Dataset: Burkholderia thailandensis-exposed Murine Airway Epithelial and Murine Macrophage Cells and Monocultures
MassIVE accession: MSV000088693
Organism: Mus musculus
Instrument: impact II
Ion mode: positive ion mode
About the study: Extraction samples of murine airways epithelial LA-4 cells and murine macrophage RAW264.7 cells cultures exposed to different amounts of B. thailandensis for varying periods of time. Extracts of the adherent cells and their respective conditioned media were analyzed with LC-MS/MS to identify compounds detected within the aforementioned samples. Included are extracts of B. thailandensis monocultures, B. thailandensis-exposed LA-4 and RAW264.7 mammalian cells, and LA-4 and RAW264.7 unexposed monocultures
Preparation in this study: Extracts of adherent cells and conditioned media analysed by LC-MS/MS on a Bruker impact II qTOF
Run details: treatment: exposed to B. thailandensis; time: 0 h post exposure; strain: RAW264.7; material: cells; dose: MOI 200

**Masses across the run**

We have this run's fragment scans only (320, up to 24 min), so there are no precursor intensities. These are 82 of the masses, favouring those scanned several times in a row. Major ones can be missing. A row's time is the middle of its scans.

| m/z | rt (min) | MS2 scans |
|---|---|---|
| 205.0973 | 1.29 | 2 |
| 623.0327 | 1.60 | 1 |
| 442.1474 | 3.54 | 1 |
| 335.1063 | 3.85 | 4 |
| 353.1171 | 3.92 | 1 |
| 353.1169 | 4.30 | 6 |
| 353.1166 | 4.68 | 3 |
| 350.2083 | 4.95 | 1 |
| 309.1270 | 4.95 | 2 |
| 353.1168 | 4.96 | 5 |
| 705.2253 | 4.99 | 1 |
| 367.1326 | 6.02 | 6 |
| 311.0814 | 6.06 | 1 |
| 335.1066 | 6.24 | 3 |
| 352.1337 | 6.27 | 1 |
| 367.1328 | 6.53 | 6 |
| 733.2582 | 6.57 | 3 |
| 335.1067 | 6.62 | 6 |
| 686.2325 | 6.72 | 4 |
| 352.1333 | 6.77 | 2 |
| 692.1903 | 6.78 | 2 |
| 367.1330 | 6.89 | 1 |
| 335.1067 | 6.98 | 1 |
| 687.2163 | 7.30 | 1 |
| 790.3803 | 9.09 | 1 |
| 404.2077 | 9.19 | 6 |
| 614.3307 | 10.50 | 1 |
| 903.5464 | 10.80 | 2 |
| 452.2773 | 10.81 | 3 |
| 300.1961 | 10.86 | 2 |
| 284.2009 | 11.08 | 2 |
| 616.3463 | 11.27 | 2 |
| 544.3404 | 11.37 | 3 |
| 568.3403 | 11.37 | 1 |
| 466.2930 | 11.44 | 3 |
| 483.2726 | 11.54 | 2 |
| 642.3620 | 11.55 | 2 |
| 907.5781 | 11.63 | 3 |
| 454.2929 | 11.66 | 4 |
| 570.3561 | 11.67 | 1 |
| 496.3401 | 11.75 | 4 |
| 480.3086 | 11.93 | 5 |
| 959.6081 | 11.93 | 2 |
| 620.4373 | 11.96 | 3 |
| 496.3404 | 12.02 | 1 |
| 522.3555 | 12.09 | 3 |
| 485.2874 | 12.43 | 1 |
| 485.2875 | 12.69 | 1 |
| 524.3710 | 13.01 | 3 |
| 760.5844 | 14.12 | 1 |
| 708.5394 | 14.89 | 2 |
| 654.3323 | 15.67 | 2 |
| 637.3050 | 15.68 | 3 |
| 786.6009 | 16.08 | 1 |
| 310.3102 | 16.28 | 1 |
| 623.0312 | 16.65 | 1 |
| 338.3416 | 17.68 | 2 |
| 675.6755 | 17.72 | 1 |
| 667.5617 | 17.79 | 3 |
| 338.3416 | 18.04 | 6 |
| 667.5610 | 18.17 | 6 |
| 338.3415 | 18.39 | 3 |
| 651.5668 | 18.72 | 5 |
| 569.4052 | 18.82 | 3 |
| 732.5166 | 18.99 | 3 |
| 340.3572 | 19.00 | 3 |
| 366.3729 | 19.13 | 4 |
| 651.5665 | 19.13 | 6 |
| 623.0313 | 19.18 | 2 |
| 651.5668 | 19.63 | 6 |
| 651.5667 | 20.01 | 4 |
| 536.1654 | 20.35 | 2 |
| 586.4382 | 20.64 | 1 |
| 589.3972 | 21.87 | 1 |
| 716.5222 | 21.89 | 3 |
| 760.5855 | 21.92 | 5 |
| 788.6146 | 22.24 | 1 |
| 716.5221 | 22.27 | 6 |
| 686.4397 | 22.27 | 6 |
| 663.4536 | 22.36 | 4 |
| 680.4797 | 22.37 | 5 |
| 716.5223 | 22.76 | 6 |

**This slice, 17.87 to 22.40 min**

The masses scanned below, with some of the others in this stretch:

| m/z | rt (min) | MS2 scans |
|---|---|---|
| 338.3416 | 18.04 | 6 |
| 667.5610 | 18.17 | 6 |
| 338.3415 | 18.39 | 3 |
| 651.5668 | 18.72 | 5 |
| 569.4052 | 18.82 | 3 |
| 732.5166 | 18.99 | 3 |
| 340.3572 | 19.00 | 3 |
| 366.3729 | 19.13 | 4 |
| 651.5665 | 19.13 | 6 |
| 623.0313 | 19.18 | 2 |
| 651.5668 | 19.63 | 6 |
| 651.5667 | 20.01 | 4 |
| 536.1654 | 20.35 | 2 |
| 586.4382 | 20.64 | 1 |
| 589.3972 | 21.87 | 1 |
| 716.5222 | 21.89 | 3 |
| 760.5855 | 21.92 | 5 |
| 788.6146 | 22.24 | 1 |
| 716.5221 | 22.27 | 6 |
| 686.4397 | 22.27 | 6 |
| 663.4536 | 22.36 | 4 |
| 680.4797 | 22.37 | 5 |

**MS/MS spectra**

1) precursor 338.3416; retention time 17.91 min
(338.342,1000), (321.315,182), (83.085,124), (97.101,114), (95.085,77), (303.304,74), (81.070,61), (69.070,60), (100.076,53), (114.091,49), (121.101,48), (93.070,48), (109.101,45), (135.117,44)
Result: C22H44NO+; most likely C22H43NO as [M+H]+. No structure assigned. (p = 0.95).
Annotated peaks:
338.342 C22H44NO+ (precursor)
321.315 C22H41O+ (loss of NH3)
303.304 C22H39+ (loss of H2O + NH3)
135.117 C10H15+
121.101 C9H13+
114.091 C6H12NO+
109.101 C8H13+
100.076 C5H10NO+
97.101 C7H13+
95.085 C7H11+
93.070 C7H9+
83.085 C6H11+
81.070 C6H9+
69.070 C5H9+

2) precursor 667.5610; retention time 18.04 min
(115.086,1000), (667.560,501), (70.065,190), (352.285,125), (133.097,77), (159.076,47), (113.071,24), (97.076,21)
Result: Tentative composition C39H75N2O6+. (p = 0.67).
Annotated peaks:
667.560 C39H75N2O6+ (precursor)
352.285 C21H38NO3+
159.076 C6H11N2O3+
133.097 C5H13N2O2+
115.086 C5H11N2O+
70.065 C4H8N+

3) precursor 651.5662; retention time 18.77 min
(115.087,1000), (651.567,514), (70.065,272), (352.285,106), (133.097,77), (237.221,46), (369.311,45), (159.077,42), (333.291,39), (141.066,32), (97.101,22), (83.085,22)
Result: Tentatively CCCCCCCCC=CCCCCCCCCCCCC(=O)OC(CCCCC)CCCCCC(=O)NC(CCCN)C(=O)O or a related isomer (C39H74N2O5, [M+H]+). (p = 0.53).
Annotated peaks:
651.567 C39H75N2O5+ (precursor)
369.311 C21H41N2O3+
352.285 C21H38NO3+
237.221 C16H29O+
159.077 C6H11N2O3+
133.097 C5H13N2O2+
115.087 C5H11N2O+
70.065 C4H8N+

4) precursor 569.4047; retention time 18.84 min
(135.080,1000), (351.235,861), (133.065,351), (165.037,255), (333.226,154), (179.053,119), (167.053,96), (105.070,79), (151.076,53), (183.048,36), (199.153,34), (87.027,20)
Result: Tentative composition C33H61O3S2+. (p = 0.65).
Candidates for C33H60O3S2 [M+H]+, with the chance of each:
Cc1cc(CSCCCCCCCCCCCCO)cc(CSCCCCCCCCCCCCO)c1O (in silico): 14%
something else: 86%
Annotated peaks:
351.235 C21H35O2S+
333.226 C21H33OS+
179.053 C10H11OS+
167.053 C9H11OS+
165.037 C9H9OS+
151.076 C9H11O2+
135.080 C9H11O+
133.065 C9H9O+
105.070 C8H9+

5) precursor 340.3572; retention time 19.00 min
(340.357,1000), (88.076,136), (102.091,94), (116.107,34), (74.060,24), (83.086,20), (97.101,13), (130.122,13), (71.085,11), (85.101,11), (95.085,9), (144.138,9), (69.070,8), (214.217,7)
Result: Tentatively Docosanamide, CCCCCCCCCCCCCCCCCCCCCC(N)=O or a related isomer (C22H45NO, [M+H]+). (p = 0.68).
Annotated peaks:
340.357 C22H46NO+ (precursor)
214.217 C13H28NO+ (loss of C9H18)
144.138 C8H18NO+ (loss of C14H28)
130.122 C7H16NO+
116.107 C6H14NO+
102.091 C5H12NO+
97.101 C7H13+
95.085 C7H11+
88.076 C4H10NO+
85.101 C6H13+
83.086 C6H11+
74.060 C3H8NO+
71.085 C5H11+
69.070 C5H9+

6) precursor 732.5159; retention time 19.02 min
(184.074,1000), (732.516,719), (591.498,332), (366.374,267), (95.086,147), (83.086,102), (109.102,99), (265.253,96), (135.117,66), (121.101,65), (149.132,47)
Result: Tentative composition C39H75NO9P+. (p = 0.62).
Annotated peaks:
732.516 C39H75NO9P+ (precursor)
591.498 C37H67O5+ (loss of C2H8NO4P)
366.374 C24H48NO+
265.253 C18H33O+
184.074 C5H15NO4P+
149.132 C11H17+
135.117 C10H15+
121.101 C9H13+
109.102 C8H13+
95.086 C7H11+
83.086 C6H11+

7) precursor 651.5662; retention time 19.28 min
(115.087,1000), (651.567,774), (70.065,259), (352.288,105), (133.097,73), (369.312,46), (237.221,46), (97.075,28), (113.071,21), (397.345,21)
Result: Tentatively CCCCCCCCC=CCCCCCCCCCCCC(=O)OC(CCCCC)CCCCCC(=O)NC(CCCN)C(=O)O or a related isomer (C39H74N2O5, [M+H]+). (p = 0.53). Likely class: Carboxylic acids and derivatives.
Annotated peaks:
651.567 C39H75N2O5+ (precursor)
369.312 C21H41N2O3+
352.288 C24H36N2+•
237.221 C16H29O+
133.097 C5H13N2O2+
115.087 C5H11N2O+
70.065 C4H8N+

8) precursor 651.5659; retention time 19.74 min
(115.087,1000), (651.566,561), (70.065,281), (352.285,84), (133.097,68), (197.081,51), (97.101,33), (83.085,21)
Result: Tentatively CCCCCCCCC=CCCCCCCCCCCCC(=O)OC(CCCCC)CCCCCC(=O)NC(CCCN)C(=O)O or a related isomer (C39H74N2O5, [M+H]+). (p = 0.53). Likely class: Carboxylic acids and derivatives.
Annotated peaks:
651.566 C39H75N2O5+ (precursor)
352.285 C21H38NO3+
197.081 C10H13O4+
133.097 C5H13N2O2+
115.087 C5H11N2O+
70.065 C4H8N+

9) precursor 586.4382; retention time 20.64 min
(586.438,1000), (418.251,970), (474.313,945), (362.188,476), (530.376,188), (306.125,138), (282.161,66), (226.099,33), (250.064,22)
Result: C36H61NO3P+; most likely C36H60NO3P as [M+H]+. No structure assigned. (p = 0.82). Likely class: Benzene and substituted derivatives.
Candidates for C36H60NO3P [M+H]+, with the chance of each:
CCCCN(CCCC)P(=O)(Oc1ccc(C(C)(C)C)cc1C(C)(C)C)Oc1ccc(C(C)(C)C)cc1C(C)(C)C (in silico): 11%
CC(C)(C)c1cc(C(C)(C)C)c(OP(N)(=O)Oc2c(C(C)(C)C)cc(C(C)(C)C)cc2C(C)(C)C)c(C(C)(C)C)c1 (in silico): 3%
something else: 86%
Annotated peaks:
586.438 C36H61NO3P+ (precursor)
530.376 C32H53NO3P+ (loss of C4H8)
474.313 C28H45NO3P+ (loss of C8H16)
418.251 C24H37NO3P+ (loss of C12H24)
362.188 C20H29NO3P+
306.125 C16H21NO3P+

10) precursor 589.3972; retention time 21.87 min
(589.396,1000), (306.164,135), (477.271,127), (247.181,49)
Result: [M+H]+ of C33H56N4OS2; best candidate, uncertain: CCCCCCCCSc1nc(Nc2cc(C(C)(C)C)c(O)c(C(C)(C)C)c2)nc(SCCCCCCCC)n1. (p = 0.52). Likely class: Thioethers.
Candidates for C33H56N4OS2 [M+H]+, with the chance of each:
CCCCCCCCSc1nc(Nc2cc(C(C)(C)C)c(O)c(C(C)(C)C)c2)nc(SCCCCCCCC)n1: 52%
CCCCCCCCSc1nc(SCCCCCCCC)nc(-c2c(N)cc(C(C)(C)C)c(O)c2C(C)(C)C)n1: 5%
CCCCCCCCSc1nc(Nc2cc(CCCC)c(O)c(CCCC)c2)nc(SCCCCCCCC)n1: 5%
CCCCCCCCSc1nc(NC2=CC(C(C)(C)C)C(=O)C(C(C)(C)C)=C2)nc(SCCCCCCCC)n1: 5%
something else: 33%
Annotated peaks:
589.396 C33H57N4OS2+ (precursor)
477.271 C25H41N4OS2+ (loss of C8H16)
306.164 C16H24N3OS+
247.181 C15H23N2O+

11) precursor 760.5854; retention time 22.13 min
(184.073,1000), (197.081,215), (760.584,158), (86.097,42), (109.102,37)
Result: C42H83NO8P+; most likely C42H82NO8P as [M+H]+. No structure assigned. (p = 0.95).
Annotated peaks:
760.584 C42H83NO8P+ (precursor)
197.081 C10H13O4+
184.073 C5H15NO4P+
86.097 C5H12N+

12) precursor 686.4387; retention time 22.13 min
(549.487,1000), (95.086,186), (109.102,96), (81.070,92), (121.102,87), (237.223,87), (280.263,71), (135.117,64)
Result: Tentative formulas, best first: C36H65NO9P+ 0.56. Top candidate: [M+H]+ of C36H64NO9P. Assuming C36H65NO9P+: fragment formulas: 549.487 C35H65O4+, 280.263 C18H34NO+, 135.117 C10H15+, 121.102 C9H13+, 109.102 C8H13+, 95.086 C7H11+, 81.070 C6H9+.

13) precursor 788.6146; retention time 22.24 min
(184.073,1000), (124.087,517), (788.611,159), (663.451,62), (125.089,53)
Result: C44H87NO8P+; most likely C44H86NO8P as [M+H]+. No structure assigned. (p = 0.88). Likely class: Glycerophospholipids.
Annotated peaks:
788.611 C44H87NO8P+ (precursor)
184.073 C5H15NO4P+

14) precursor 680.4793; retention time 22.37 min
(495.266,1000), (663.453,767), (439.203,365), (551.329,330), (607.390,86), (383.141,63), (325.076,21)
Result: [M+NH4]+ of C42H63O4P, probably Tris(2,4-di-tert-butylphenyl)phosphate, CC(C)(C)c1ccc(OP(=O)(Oc2ccc(C(C)(C)C)cc2C(C)(C)C)Oc2ccc(C(C)(C)C)cc2C(C)(C)C)c(C(C)(C)C)c1. (p = 0.83).
Candidates for C42H63O4P [M+NH4]+, with the chance of each:
Tris(2,4-di-tert-butylphenyl)phosphate, CC(C)(C)c1ccc(OP(=O)(Oc2ccc(C(C)(C)C)cc2C(C)(C)C)Oc2ccc(C(C)(C)C)cc2C(C)(C)C)c(C(C)(C)C)c1: 83%
something else: 17%
Annotated peaks:
663.453 C42H64O4P+ (loss of NH3)
607.390 C38H56O4P+ (loss of C4H11N)
551.329 C34H48O4P+ (loss of C8H19N)
495.266 C30H40O4P+ (loss of C12H27N)
439.203 C26H32O4P+
383.141 C22H24O4P+

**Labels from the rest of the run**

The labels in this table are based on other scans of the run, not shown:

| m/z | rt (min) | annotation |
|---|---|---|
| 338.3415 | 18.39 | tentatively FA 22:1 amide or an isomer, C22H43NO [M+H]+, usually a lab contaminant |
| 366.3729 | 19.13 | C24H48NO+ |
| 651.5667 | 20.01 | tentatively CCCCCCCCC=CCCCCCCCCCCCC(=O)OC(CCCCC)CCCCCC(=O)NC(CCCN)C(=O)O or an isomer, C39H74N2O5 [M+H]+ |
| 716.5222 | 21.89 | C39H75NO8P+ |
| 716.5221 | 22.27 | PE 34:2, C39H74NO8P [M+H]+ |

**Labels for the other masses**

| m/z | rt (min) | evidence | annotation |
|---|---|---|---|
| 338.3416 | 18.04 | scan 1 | probably C22H43NO [M+H]+ |
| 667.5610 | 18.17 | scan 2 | tentatively C39H75N2O6+ |
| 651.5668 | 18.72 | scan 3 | tentatively CCCCCCCCC=CCCCCCCCCCCCC(=O)OC(CCCCC)CCCCCC(=O)NC(CCCN)C(=O)O or an isomer, C39H74N2O5 [M+H]+ |
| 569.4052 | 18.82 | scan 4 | tentatively C33H61O3S2+ |
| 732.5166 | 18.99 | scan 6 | tentatively C39H75NO9P+ |
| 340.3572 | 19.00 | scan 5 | tentatively Docosanamide or an isomer, C22H45NO [M+H]+, usually a lab contaminant |
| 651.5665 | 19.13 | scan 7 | tentatively CCCCCCCCC=CCCCCCCCCCCCC(=O)OC(CCCCC)CCCCCC(=O)NC(CCCN)C(=O)O or an isomer, C39H74N2O5 [M+H]+ |
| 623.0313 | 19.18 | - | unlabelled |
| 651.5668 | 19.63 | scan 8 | tentatively CCCCCCCCC=CCCCCCCCCCCCC(=O)OC(CCCCC)CCCCCC(=O)NC(CCCN)C(=O)O or an isomer, C39H74N2O5 [M+H]+ |
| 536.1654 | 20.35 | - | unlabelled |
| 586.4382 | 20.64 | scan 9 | probably C36H60NO3P [M+H]+ |
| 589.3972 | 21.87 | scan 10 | tentatively CCCCCCCCSc1nc(Nc2cc(C(C)(C)C)c(O)c(C(C)(C)C)c2)nc(SCCCCCCCC)n1, C33H56N4OS2 [M+H]+, usually a lab contaminant |
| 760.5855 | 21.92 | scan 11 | probably C42H82NO8P [M+H]+ |
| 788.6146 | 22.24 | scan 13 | probably C44H86NO8P [M+H]+ |
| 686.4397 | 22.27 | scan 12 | unlabelled |
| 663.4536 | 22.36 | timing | probably [M+H]+ of the molecule that gives 680.4797 (likely Tris(2,4-di-tert-butylphenyl)phosphate), usually a lab contaminant |
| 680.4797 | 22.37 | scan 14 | likely Tris(2,4-di-tert-butylphenyl)phosphate, C42H63O4P [M+NH4]+, usually a lab contaminant |

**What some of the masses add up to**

- At 22.37 min, 2 masses probably come from one molecule, likely Tris(2,4-di-tert-butylphenyl)phosphate (C42H63O4P), usually a lab contaminant: 680.4797 [M+NH4]+ and 663.4536 [M+H]+.